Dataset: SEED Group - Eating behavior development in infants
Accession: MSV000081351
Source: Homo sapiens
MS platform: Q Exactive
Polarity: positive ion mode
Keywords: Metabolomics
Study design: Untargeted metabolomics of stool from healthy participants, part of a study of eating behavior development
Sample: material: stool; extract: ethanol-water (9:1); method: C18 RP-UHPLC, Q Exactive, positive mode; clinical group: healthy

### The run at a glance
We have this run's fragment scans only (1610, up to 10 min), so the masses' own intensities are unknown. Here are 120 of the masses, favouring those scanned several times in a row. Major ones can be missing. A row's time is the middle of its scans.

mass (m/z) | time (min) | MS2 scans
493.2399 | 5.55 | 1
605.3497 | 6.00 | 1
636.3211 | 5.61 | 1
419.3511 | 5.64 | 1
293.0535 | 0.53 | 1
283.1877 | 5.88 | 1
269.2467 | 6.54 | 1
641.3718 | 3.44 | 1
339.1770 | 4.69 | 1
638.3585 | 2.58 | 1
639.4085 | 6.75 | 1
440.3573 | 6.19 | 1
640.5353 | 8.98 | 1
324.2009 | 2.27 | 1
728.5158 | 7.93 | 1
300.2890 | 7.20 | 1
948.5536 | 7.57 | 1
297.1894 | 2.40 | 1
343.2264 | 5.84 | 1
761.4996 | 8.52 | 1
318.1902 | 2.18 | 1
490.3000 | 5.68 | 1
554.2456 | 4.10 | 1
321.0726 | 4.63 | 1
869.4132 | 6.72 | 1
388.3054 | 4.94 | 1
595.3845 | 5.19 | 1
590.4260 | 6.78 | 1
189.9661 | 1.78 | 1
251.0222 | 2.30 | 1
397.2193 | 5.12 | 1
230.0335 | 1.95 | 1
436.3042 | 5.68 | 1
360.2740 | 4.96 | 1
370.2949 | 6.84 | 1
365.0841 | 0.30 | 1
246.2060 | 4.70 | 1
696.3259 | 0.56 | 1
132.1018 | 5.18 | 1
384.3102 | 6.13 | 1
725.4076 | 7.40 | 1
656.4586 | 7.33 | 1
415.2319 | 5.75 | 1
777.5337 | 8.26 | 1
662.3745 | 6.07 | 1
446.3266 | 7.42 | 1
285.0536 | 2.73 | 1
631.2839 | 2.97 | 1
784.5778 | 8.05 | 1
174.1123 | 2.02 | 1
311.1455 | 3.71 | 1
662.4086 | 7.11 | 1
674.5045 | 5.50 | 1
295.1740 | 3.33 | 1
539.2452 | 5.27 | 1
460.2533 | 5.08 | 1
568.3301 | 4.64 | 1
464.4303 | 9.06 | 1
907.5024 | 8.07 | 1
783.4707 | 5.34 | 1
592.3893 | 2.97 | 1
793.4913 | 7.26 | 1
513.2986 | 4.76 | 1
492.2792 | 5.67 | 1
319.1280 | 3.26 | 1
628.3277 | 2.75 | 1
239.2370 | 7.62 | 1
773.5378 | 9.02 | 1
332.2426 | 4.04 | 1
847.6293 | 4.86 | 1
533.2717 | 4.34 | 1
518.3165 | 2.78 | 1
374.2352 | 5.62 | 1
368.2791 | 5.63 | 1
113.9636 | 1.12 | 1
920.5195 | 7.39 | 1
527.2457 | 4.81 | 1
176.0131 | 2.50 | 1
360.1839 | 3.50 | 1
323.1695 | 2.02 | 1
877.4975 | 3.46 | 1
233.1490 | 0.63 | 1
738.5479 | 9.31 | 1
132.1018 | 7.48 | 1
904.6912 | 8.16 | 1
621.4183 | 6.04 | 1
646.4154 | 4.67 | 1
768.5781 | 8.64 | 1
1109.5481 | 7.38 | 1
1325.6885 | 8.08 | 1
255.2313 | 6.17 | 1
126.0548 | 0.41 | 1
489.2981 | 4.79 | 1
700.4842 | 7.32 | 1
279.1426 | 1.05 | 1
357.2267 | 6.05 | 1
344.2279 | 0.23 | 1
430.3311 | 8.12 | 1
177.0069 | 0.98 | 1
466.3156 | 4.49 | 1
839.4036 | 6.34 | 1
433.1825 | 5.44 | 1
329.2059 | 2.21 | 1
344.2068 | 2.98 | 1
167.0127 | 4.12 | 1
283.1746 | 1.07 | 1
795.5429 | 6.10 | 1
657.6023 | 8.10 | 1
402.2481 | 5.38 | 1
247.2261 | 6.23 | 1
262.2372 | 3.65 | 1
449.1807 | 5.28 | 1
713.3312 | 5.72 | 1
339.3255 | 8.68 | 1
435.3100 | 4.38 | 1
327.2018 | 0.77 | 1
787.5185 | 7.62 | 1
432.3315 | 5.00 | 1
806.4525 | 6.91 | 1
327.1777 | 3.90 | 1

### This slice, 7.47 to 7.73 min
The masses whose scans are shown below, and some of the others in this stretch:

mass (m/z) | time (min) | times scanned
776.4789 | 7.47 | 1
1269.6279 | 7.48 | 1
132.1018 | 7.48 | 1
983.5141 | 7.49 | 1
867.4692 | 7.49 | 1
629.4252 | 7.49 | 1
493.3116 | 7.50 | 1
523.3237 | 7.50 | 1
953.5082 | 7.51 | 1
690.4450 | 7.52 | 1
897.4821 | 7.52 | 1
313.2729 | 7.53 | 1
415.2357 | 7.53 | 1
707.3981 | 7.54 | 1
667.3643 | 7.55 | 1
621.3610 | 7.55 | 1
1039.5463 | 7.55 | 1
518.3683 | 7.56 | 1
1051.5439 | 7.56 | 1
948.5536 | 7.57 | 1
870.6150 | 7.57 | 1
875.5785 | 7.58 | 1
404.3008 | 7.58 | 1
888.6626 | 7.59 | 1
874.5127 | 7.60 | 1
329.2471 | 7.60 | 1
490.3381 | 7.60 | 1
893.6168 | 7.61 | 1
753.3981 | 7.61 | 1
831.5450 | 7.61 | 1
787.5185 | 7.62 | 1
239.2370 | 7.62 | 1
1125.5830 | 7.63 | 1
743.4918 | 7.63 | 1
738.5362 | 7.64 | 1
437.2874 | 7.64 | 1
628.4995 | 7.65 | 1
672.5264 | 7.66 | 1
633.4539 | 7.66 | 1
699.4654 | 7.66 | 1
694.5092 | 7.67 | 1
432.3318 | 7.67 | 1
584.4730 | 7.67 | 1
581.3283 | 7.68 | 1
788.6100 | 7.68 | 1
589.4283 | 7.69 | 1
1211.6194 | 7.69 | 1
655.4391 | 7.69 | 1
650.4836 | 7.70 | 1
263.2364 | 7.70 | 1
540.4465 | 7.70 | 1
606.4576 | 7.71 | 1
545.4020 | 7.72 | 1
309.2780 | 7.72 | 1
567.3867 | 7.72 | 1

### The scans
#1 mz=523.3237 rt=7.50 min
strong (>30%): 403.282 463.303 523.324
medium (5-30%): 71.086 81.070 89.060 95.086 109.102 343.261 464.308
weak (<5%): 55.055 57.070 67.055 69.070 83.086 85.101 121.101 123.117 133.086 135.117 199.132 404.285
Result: C27H48NaO8+; most likely C27H48O8 as [M+Na]+. No structure assigned. (p = 0.98).
Structure candidates for C27H48O8 [M+Na]+, most likely first:
  2,3-diacetyloxypropyl 12-acetyloxyoctadecanoate, CCCCCCC(CCCCCCCCCCC(=O)OCC(COC(C)=O)OC(C)=O)OC(C)=O: 12%
  other: 88%
Annotated peaks:
  55.055: C4H7+
  57.070: C4H9+
  67.055: C5H7+
  69.070: C5H9+
  71.086: C5H11+
  81.070: C6H9+
  83.086: C6H11+
  85.101: C6H13+
  95.086: C7H11+
  109.102: C8H13+
  123.117: C9H15+
  135.117: C10H15+
  199.132: C11H19O3+
  343.261: C21H36NaO2+
  403.282: C23H40NaO4+
  463.303: C25H44NaO6+ loss of C2H4O2
  523.324: C27H48NaO8+ precursor

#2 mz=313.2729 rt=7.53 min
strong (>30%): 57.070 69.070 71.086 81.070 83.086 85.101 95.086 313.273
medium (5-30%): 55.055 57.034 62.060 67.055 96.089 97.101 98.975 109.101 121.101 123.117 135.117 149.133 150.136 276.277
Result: Tentatively the lipid MG 16:0 (C19H38O4, [M+H-H2O]+). (p = 0.66).
Annotated peaks:
  55.055: C4H7+
  57.034: C3H5O+
  57.070: C4H9+
  67.055: C5H7+
  69.070: C5H9+
  71.086: C5H11+
  81.070: C6H9+
  83.086: C6H11+
  85.101: C6H13+
  95.086: C7H11+
  97.101: C7H13+
  109.101: C8H13+
  123.117: C9H15+
  135.117: C10H15+
  149.133: C11H17+
  313.273: C19H37O3+ precursor

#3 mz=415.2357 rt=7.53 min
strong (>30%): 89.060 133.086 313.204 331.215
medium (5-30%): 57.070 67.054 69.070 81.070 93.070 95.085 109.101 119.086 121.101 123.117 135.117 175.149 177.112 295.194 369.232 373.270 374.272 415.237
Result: Mass differences fit CH2O2 to 369.232. By mass alone: 135.117 C10H15+, 123.117 C9H15+, 119.086 C9H11+, 109.101 C8H13+, 95.085 C7H11+, 93.070 C7H9+, 89.060 C4H9O2+, 81.070 C6H9+, 69.070 C5H9+, 67.054 C5H7+, 57.070 C4H9+.

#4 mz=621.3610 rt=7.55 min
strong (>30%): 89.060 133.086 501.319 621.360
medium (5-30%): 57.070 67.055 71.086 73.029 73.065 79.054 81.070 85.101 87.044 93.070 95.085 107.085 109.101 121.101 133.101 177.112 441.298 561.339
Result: Candidate ion formulas, none certain: C34H53O10+, score 0.59. Under C34H53O10+: assigned product ions: 501.319 C30H45O6+, 441.298 C28H41O4+, 109.101 C8H13+, 107.085 C8H11+, 95.085 C7H11+, 93.070 C7H9+, 87.044 C4H7O2+, 85.101 C6H13+, 81.070 C6H9+, 79.054 C6H7+, 73.065 C4H9O+, 73.029 C3H5O2+, 71.086 C5H11+, 67.055 C5H7+, 57.070 C4H9+. Mass differences fit C2H4O2 to 561.339, C6H12O6 to 441.298.

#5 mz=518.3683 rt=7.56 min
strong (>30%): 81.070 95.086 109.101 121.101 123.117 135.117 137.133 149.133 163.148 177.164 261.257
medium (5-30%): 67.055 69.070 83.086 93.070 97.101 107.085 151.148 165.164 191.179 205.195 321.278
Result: Elutes with scan 1, and together they fit one molecule, C27H48O8, as [M+Na]+ there and [M+NH4]+ here. So this ion is probably C27H52NO8+.
Annotated peaks:
  67.055: C5H7+
  69.070: C5H9+
  81.070: C6H9+
  83.086: C6H11+
  93.070: C7H9+
  95.086: C7H11+
  97.101: C7H13+
  107.085: C8H11+
  109.101: C8H13+
  123.117: C9H15+
  135.117: C10H15+
  137.133: C10H17+
  149.133: C11H17+
  151.148: C11H19+
  163.148: C12H19+
  165.164: C12H21+
  177.164: C13H21+
  191.179: C14H23+
  205.195: C15H25+
  261.257: C19H33+
  321.278: C21H37O2+

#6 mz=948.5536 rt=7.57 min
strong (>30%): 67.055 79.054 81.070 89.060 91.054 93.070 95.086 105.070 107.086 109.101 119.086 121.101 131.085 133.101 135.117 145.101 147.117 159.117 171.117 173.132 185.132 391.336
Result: C47H82NO18+; most likely C47H78O18 as [M+NH4]+. No structure assigned. (p = 0.81).
Annotated peaks:
  67.055: C5H7+
  79.054: C6H7+
  81.070: C6H9+
  89.060: C4H9O2+
  91.054: C7H7+
  93.070: C7H9+
  95.086: C7H11+
  105.070: C8H9+
  107.086: C8H11+
  109.101: C8H13+
  119.086: C9H11+
  131.085: C10H11+
  135.117: C10H15+
  145.101: C11H13+
  147.117: C11H15+
  159.117: C12H15+
  171.117: C13H15+
  173.132: C13H17+
  185.132: C14H17+
  391.336: C29H43+

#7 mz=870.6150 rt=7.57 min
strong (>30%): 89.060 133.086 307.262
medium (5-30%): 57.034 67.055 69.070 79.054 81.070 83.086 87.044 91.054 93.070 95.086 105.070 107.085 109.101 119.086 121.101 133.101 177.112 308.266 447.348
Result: Ion formula probably C44H88NO15+. (p = 0.51).
Structure candidates for C44H84O15 [M+NH4]+, most likely first:
  CCCCCC=CCC=CCCCCCCCC(=O)OCCOCCOCCOCCOCCOCCOCCOCCOCCOCCOCCOCCOCCO (in silico): 14%
  other: 86%
Annotated peaks:
  57.034: C3H5O+
  67.055: C5H7+
  69.070: C5H9+
  79.054: C6H7+
  81.070: C6H9+
  83.086: C6H11+
  87.044: C4H7O2+
  89.060: C4H9O2+
  91.054: C7H7+
  93.070: C7H9+
  95.086: C7H11+
  105.070: C8H9+
  107.085: C8H11+
  109.101: C8H13+
  119.086: C9H11+
  177.112: C8H17O4+
  307.262: C20H35O2+
  447.348: C28H47O4+

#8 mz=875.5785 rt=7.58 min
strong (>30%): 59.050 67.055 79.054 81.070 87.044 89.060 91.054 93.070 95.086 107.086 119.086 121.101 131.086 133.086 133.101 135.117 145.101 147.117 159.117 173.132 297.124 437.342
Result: By mass alone: 173.132 C13H17+, 159.117 C12H15+, 147.117 C11H15+, 145.101 C11H13+, 135.117 C10H15+, 131.086 C10H11+, 119.086 C9H11+, 107.086 C8H11+, 95.086 C7H11+, 93.070 C7H9+, 91.054 C7H7+, 89.060 C4H9O2+, 87.044 C4H7O2+, 81.070 C6H9+, 79.054 C6H7+, 67.055 C5H7+, 59.050 C3H7O+.

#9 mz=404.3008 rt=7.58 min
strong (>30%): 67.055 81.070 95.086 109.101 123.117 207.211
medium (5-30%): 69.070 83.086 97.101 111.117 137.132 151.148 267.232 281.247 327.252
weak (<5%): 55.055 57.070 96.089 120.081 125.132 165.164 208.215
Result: C21H42NO6+; most likely C21H38O6 as [M+NH4]+. No structure assigned. (p = 0.99).
Annotated peaks:
  55.055: C4H7+
  57.070: C4H9+
  67.055: C5H7+
  69.070: C5H9+
  81.070: C6H9+
  83.086: C6H11+
  95.086: C7H11+
  97.101: C7H13+
  109.101: C8H13+
  111.117: C8H15+
  123.117: C9H15+
  137.132: C10H17+
  151.148: C11H19+
  207.211: C15H27+
  267.232: C17H31O2+
  281.247: C18H33O2+
  327.252: C19H35O4+ loss of C2H7NO2

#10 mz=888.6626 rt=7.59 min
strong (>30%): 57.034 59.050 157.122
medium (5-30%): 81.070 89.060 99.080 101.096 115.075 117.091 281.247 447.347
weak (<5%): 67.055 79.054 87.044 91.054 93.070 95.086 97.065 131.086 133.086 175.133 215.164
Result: Ion formula probably C45H94NO15+. (p = 0.55).
Structure candidates for C45H90O15 [M+NH4]+, most likely first:
  C=CCOC(C)COC(C)COC(C)COC(C)COC(C)COC(C)COC(C)COC(C)COC(C)COC(C)COC(C)COC(C)COC(C)COC(C)CO (in silico): 10%
  other: 90%
Annotated peaks:
  57.034: C3H5O+
  59.050: C3H7O+
  81.070: C6H9+
  87.044: C4H7O2+
  89.060: C4H9O2+
  99.080: C6H11O+
  101.096: C6H13O+
  115.075: C6H11O2+
  117.091: C6H13O2+
  157.122: C9H17O2+
  281.247: C18H33O2+
  447.347: C28H47O4+

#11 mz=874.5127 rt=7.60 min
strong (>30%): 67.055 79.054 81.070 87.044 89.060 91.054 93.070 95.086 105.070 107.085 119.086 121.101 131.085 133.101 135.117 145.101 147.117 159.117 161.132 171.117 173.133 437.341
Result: Ion formula probably C44H76NO16+. (p = 0.81).
Annotated peaks:
  67.055: C5H7+
  79.054: C6H7+
  81.070: C6H9+
  87.044: C4H7O2+
  89.060: C4H9O2+
  91.054: C7H7+
  93.070: C7H9+
  95.086: C7H11+
  105.070: C8H9+
  107.085: C8H11+
  119.086: C9H11+
  131.085: C10H11+
  135.117: C10H15+
  145.101: C11H13+
  147.117: C11H15+
  159.117: C12H15+
  161.132: C12H17+
  171.117: C13H15+
  173.133: C13H17+
  437.341: C30H45O2+

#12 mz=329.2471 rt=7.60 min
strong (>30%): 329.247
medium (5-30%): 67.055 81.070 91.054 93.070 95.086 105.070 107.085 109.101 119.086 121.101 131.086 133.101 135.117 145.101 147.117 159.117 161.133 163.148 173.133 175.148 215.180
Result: The ion is C22H33O2+. (p = 1.00). Likely class: Fatty Acyls.
Annotated peaks:
  67.055: C5H7+
  81.070: C6H9+
  91.054: C7H7+
  93.070: C7H9+
  95.086: C7H11+
  105.070: C8H9+
  107.085: C8H11+
  109.101: C8H13+
  119.086: C9H11+
  131.086: C10H11+
  135.117: C10H15+
  145.101: C11H13+
  147.117: C11H15+
  159.117: C12H15+
  161.133: C12H17+
  163.148: C12H19+
  173.133: C13H17+
  175.148: C13H19+
  215.180: C16H23+
  329.247: C22H33O2+ precursor

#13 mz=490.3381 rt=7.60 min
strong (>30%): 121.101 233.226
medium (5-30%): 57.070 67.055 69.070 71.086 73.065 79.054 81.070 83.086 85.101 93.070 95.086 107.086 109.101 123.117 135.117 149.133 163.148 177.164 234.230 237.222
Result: C25H48NO8+; most likely C25H44O8 as [M+NH4]+. No structure assigned. (p = 0.96). Likely class: Carboxylic acids and derivatives.
Annotated peaks:
  57.070: C4H9+
  67.055: C5H7+
  69.070: C5H9+
  71.086: C5H11+
  73.065: C4H9O+
  79.054: C6H7+
  81.070: C6H9+
  83.086: C6H11+
  85.101: C6H13+
  93.070: C7H9+
  95.086: C7H11+
  107.086: C8H11+
  109.101: C8H13+
  123.117: C9H15+
  135.117: C10H15+
  149.133: C11H17+
  163.148: C12H19+
  177.164: C13H21+
  233.226: C17H29+
  237.222: C16H29O+

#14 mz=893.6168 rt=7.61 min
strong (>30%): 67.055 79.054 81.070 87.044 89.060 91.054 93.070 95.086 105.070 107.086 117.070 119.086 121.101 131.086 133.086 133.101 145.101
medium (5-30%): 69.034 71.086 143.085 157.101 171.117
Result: By mass alone: 171.117 C13H15+, 157.101 C12H13+, 145.101 C11H13+, 143.085 C11H11+, 131.086 C10H11+, 119.086 C9H11+, 117.070 C9H9+, 107.086 C8H11+, 105.070 C8H9+, 95.086 C7H11+, 93.070 C7H9+, 91.054 C7H7+, 89.060 C4H9O2+, 87.044 C4H7O2+, 81.070 C6H9+, 79.054 C6H7+, 71.086 C5H11+, 69.034 C4H5O+, 67.055 C5H7+.

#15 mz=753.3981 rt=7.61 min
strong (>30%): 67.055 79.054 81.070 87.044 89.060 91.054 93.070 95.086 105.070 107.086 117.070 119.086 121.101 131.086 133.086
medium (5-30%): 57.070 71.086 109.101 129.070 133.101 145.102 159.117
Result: By mass alone: 159.117 C12H15+, 145.102 C11H13+, 131.086 C10H11+, 129.070 C10H9+, 119.086 C9H11+, 117.070 C9H9+, 109.101 C8H13+, 107.086 C8H11+, 105.070 C8H9+, 95.086 C7H11+, 93.070 C7H9+, 91.054 C7H7+, 89.060 C4H9O2+, 87.044 C4H7O2+, 81.070 C6H9+, 79.054 C6H7+, 71.086 C5H11+, 67.055 C5H7+, 57.070 C4H9+.

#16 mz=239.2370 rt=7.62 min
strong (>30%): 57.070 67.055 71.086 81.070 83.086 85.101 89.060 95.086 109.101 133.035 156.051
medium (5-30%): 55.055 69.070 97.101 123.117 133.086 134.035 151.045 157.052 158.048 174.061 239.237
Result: The ion is C16H31O+. (p = 1.00). Likely class: Fatty Acyls.
Annotated peaks:
  55.055: C4H7+
  57.070: C4H9+
  67.055: C5H7+
  69.070: C5H9+
  71.086: C5H11+
  81.070: C6H9+
  83.086: C6H11+
  85.101: C6H13+
  95.086: C7H11+
  97.101: C7H13+
  109.101: C8H13+
  123.117: C9H15+
  239.237: C16H31O+ precursor

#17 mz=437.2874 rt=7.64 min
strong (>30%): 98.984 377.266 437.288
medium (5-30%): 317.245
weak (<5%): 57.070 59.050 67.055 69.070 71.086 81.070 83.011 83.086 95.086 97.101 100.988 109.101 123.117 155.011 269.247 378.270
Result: C23H42NaO6+; most likely C23H42O6 as [M+Na]+. No structure assigned. (p = 0.95). Likely class: Fatty Acyls.
Structure candidates for C23H42O6 [M+Na]+, most likely first:
  methyl 9,10-diacetyloxyoctadecanoate, CCCCCCCCC(OC(C)=O)C(CCCCCCCC(=O)OC)OC(C)=O: 26%
  methyl 9,13-diacetyloxyoctadecanoate, CCCCCC(CCCC(CCCCCCCC(=O)OC)OC(C)=O)OC(C)=O: 4%
  other: 70%
Annotated peaks:
  81.070: C6H9+
  83.011: C2H4NaO2+
  95.086: C7H11+
  317.245: C19H34NaO2+
  377.266: C21H38NaO4+ loss of C2H4O2
  437.288: C23H42NaO6+ precursor

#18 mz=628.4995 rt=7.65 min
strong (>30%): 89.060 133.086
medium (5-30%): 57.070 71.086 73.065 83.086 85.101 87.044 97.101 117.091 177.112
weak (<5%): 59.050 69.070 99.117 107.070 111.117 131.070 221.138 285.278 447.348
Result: Level 3: related to the [M+NH4]+ ion of Polidocanol, CCCCCCCCCCCCOCCOCCOCCOCCOCCOCCOCCOCCOCCO, with +C2H4 (+28.0313 Da). That gives C32H66O10 ([M+NH4]+). Probably C2H4 more (chain two carbons longer, or two methyls); the site is not known.
Annotated peaks:
  57.070: C4H9+
  69.070: C5H9+
  71.086: C5H11+
  73.065: C4H9O+
  83.086: C6H11+
  85.101: C6H13+
  87.044: C4H7O2+
  89.060: C4H9O2+
  97.101: C7H13+
  99.117: C7H15+
  107.070: C4H11O3+
  111.117: C8H15+
  117.091: C6H13O2+
  131.070: C6H11O3+
  177.112: C8H17O4+
  221.138: C10H21O5+
  285.278: C18H37O2+

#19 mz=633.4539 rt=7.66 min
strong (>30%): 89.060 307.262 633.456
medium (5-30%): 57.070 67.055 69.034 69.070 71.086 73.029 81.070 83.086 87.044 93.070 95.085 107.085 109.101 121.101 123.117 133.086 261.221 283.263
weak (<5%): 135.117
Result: Appears at about the same time as scan 18, and together they fit one molecule, C32H66O10, as [M+NH4]+ there and [M+Na]+ here. That would make the ion C32H66NaO10+.
Annotated peaks:
  57.070: C4H9+
  67.055: C5H7+
  69.034: C4H5O+
  69.070: C5H9+
  71.086: C5H11+
  73.029: C3H5O2+
  81.070: C6H9+
  83.086: C6H11+
  87.044: C4H7O2+
  89.060: C4H9O2+
  93.070: C7H9+
  95.085: C7H11+
  107.085: C8H11+
  109.101: C8H13+
  123.117: C9H15+
  135.117: C10H15+
  261.221: C18H29O+
  283.263: C18H35O2+
  307.262: C20H35O2+
  633.456: C32H66NaO10+ precursor

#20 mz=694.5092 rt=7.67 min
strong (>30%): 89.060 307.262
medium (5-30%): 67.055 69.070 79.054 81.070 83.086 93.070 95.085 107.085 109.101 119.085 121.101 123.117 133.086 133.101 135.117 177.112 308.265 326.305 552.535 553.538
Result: The ion is C36H72NO11+. (p = 0.95). Likely class: Fatty Acyls.
Annotated peaks:
  67.055: C5H7+
  69.070: C5H9+
  79.054: C6H7+
  81.070: C6H9+
  83.086: C6H11+
  89.060: C4H9O2+
  93.070: C7H9+
  95.085: C7H11+
  107.085: C8H11+
  109.101: C8H13+
  119.085: C9H11+
  123.117: C9H15+
  135.117: C10H15+
  177.112: C8H17O4+
  307.262: C20H35O2+
  326.305: C20H40NO2+

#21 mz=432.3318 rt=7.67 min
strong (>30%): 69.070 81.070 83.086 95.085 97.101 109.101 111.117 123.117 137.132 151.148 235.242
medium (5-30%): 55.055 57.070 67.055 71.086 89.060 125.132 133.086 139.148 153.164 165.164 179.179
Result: Appears at about the same time as scan 17, and the two masses fit one molecule, C23H42O6, as [M+Na]+ there and [M+NH4]+ here. So this ion is probably C23H46NO6+.
Annotated peaks:
  55.055: C4H7+
  57.070: C4H9+
  67.055: C5H7+
  69.070: C5H9+
  71.086: C5H11+
  81.070: C6H9+
  83.086: C6H11+
  95.085: C7H11+
  97.101: C7H13+
  109.101: C8H13+
  111.117: C8H15+
  123.117: C9H15+
  125.132: C9H17+
  137.132: C10H17+
  139.148: C10H19+
  151.148: C11H19+
  153.164: C11H21+
  165.164: C12H21+
  179.179: C13H23+
  235.242: C17H31+

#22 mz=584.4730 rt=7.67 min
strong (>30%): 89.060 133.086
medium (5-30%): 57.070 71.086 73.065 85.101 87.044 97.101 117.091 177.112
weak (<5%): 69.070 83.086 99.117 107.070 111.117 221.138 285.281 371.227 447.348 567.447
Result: Level 3: related to the [M+NH4]+ ion of Polidocanol, CCCCCCCCCCCCOCCOCCOCCOCCOCCOCCOCCOCCOCCO, with -O (-15.9949 Da). So [M+NH4]+ of C30H62O9. Likely change: one oxygen fewer (a deoxy form).
Annotated peaks:
  57.070: C4H9+
  69.070: C5H9+
  71.086: C5H11+
  73.065: C4H9O+
  83.086: C6H11+
  85.101: C6H13+
  87.044: C4H7O2+
  89.060: C4H9O2+
  97.101: C7H13+
  99.117: C7H15+
  107.070: C4H11O3+
  111.117: C8H15+
  117.091: C6H13O2+
  177.112: C8H17O4+
  221.138: C10H21O5+
  567.447: C30H63O9+ loss of NH3

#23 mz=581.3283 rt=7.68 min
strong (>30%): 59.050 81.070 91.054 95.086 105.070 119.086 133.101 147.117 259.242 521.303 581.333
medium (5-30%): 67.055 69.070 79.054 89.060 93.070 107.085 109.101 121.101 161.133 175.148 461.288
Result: By mass alone: 161.133 C12H17+, 147.117 C11H15+, 119.086 C9H11+, 109.101 C8H13+, 107.085 C8H11+, 105.070 C8H9+, 95.086 C7H11+, 93.070 C7H9+, 91.054 C7H7+, 89.060 C4H9O2+, 81.070 C6H9+, 79.054 C6H7+, 69.070 C5H9+, 67.055 C5H7+, 59.050 C3H7O+.

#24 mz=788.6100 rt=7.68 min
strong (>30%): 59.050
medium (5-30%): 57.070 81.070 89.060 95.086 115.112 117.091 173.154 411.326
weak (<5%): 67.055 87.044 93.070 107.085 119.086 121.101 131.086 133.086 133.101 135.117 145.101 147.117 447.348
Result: C40H86NO13+; most likely C40H82O13 as [M+NH4]+. No structure assigned. (p = 0.83). Likely class: Organooxygen compounds.
Structure candidates for C40H82O13 [M+NH4]+, most likely first:
  CCCCOCC(C)OCC(C)OCC(C)OCC(C)OCC(C)OCC(C)OCC(C)OCC(C)OCC(C)OCC(C)OCC(C)OCC(C)O: 40%
  CCCCOC(C)COC(C)COC(C)COC(C)COC(C)COC(C)COC(C)COC(C)COC(C)COC(C)COC(C)COC(C)CO: 26%
  other: 34%
Annotated peaks:
  57.070: C4H9+
  59.050: C3H7O+
  81.070: C6H9+
  89.060: C4H9O2+
  93.070: C7H9+
  95.086: C7H11+
  115.112: C7H15O+
  117.091: C6H13O2+
  173.154: C10H21O2+
  411.326: C28H43O2+

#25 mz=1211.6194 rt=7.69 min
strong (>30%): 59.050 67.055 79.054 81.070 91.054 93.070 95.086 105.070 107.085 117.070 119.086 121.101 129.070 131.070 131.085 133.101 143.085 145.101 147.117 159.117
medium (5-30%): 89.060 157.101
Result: By mass alone: 159.117 C12H15+, 157.101 C12H13+, 147.117 C11H15+, 145.101 C11H13+, 143.085 C11H11+, 131.085 C10H11+, 131.070 C6H11O3+, 129.070 C10H9+, 119.086 C9H11+, 117.070 C9H9+, 107.085 C8H11+, 105.070 C8H9+, 95.086 C7H11+, 93.070 C7H9+, 91.054 C7H7+, 89.060 C4H9O2+, 81.070 C6H9+, 79.054 C6H7+, 67.055 C5H7+, 59.050 C3H7O+.

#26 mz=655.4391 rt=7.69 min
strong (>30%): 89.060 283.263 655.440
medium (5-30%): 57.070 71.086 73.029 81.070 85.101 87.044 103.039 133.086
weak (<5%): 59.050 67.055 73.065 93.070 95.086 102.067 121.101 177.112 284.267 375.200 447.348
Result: Appears at about the same time as scan 18, and the two masses fit one molecule, C32H66O10, as [M+NH4]+ there and [M+2Na-H]+ here. From this scan alone: C34H64NaO10+; most likely C34H64O10 as [M+Na]+. No structure assigned. This ion alone may not settle the call. (p = 0.80).
Annotated peaks:
  57.070: C4H9+
  59.050: C3H7O+
  67.055: C5H7+
  71.086: C5H11+
  73.029: C3H5O2+
  73.065: C4H9O+
  81.070: C6H9+
  85.101: C6H13+
  87.044: C4H7O2+
  93.070: C7H9+
  95.086: C7H11+
  103.039: C4H7O3+
  283.263: C18H35O2+
  655.440: C34H64NaO10+ precursor

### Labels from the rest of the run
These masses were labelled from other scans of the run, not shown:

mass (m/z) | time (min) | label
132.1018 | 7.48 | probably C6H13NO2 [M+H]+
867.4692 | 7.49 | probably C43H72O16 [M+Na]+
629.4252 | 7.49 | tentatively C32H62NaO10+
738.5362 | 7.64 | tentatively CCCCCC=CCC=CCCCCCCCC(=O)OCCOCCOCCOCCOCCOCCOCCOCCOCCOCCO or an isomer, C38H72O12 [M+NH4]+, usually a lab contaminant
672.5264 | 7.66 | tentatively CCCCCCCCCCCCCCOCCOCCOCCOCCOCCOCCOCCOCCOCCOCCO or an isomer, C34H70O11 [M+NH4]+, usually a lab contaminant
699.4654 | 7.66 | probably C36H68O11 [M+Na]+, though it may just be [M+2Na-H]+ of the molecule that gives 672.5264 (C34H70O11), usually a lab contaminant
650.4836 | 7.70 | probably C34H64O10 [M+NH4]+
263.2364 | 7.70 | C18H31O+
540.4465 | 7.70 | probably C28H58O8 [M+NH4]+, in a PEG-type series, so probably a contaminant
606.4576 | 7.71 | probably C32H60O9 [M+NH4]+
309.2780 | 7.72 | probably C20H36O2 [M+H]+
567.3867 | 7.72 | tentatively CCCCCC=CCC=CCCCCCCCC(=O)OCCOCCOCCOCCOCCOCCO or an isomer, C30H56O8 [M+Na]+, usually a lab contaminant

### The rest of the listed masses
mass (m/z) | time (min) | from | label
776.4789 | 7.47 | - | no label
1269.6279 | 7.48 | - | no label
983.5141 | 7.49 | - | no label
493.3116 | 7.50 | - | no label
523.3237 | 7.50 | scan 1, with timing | probably [M+Na]+ of the molecule that gives 518.3683 (C27H48O8)
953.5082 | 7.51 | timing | probably [M+Na]+ of the molecule that gives 948.5536 (C47H78O18)
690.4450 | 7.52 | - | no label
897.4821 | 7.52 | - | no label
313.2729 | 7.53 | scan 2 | tentatively MG 16:0, C19H38O4 [M+H-H2O]+
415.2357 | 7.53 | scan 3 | no label
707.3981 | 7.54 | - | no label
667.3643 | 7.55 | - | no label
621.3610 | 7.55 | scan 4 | no label
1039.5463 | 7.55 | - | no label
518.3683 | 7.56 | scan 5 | probably C27H48O8 [M+NH4]+
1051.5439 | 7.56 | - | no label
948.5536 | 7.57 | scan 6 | probably C47H78O18 [M+NH4]+
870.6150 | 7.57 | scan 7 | tentatively C44H88NO15+
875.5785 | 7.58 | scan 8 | no label
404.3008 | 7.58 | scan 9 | probably C21H38O6 [M+NH4]+
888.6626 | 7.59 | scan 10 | tentatively C45H94NO15+
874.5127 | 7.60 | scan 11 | tentatively C44H76NO16+
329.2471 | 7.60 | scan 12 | C22H33O2+
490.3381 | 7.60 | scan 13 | probably C25H44O8 [M+NH4]+
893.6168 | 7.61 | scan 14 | no label
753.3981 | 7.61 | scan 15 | no label
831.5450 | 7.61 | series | likely an ethoxylated polymer, one of a series with steps of C2H4O
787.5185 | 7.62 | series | likely an ethoxylated polymer, one of a series with steps of C2H4O
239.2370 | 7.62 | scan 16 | C16H31O+
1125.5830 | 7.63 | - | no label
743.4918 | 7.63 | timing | probably [M+Na]+ of the molecule that gives 738.5362 (C38H72O12), usually a lab contaminant
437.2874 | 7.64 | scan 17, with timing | probably [M+Na]+ of the molecule that gives 432.3318 (C23H42O6)
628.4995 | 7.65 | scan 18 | probably C32H66O10 [M+NH4]+, in a PEG-type series, so probably a contaminant
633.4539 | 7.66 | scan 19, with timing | probably [M+Na]+ of the molecule that gives 628.4995 (C32H66O10), in a PEG-type series, so probably a contaminant
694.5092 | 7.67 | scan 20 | C36H72NO11+
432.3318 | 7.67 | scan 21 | probably C23H42O6 [M+NH4]+
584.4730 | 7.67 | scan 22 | probably C30H62O9 [M+NH4]+, in a PEG-type series, so probably a contaminant
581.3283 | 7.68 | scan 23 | no label
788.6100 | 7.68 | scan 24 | probably C40H82O13 [M+NH4]+
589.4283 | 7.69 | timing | probably [M+Na]+ of the molecule that gives 584.4730 (C30H62O9), in a PEG-type series, so probably a contaminant
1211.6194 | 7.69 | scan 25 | no label
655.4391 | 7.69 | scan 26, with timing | probably C34H64O10 [M+Na]+, though it may just be [M+2Na-H]+ of the molecule that gives 628.4995 (C32H66O10)
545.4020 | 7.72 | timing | probably [M+Na]+ of the molecule that gives 540.4465 (C28H58O8), in a PEG-type series, so probably a contaminant

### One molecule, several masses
- At 7.56 min, 2 masses probably come from one molecule, C27H48O8: 518.3683 [M+NH4]+ and 523.3237 [M+Na]+.
- At 7.57 min, 2 masses probably come from one molecule, C47H78O18: 948.5536 [M+NH4]+ and 953.5082 [M+Na]+.
- At 7.64 min, 2 masses probably come from one molecule, tentatively CCCCCC=CCC=CCCCCCCCC(=O)OCCOCCOCCOCCOCCOCCOCCOCCOCCOCCO or an isomer (C38H72O12), usually a lab contaminant: 738.5362 [M+NH4]+ and 743.4918 [M+Na]+.
- At 7.65 min, 2 masses probably come from one molecule, C32H66O10, in a PEG-type series, so probably a contaminant: 628.4995 [M+NH4]+ and 633.4539 [M+Na]+.
- At 7.67 min, 2 masses probably come from one molecule, C23H42O6: 432.3318 [M+NH4]+ and 437.2874 [M+Na]+.
- At 7.67 min, 2 masses probably come from one molecule, C30H62O9, in a PEG-type series, so probably a contaminant: 584.4730 [M+NH4]+ and 589.4283 [M+Na]+.
- At 7.70 min, 2 masses probably come from one molecule, C28H58O8, in a PEG-type series, so probably a contaminant: 540.4465 [M+NH4]+ and 545.4020 [M+Na]+.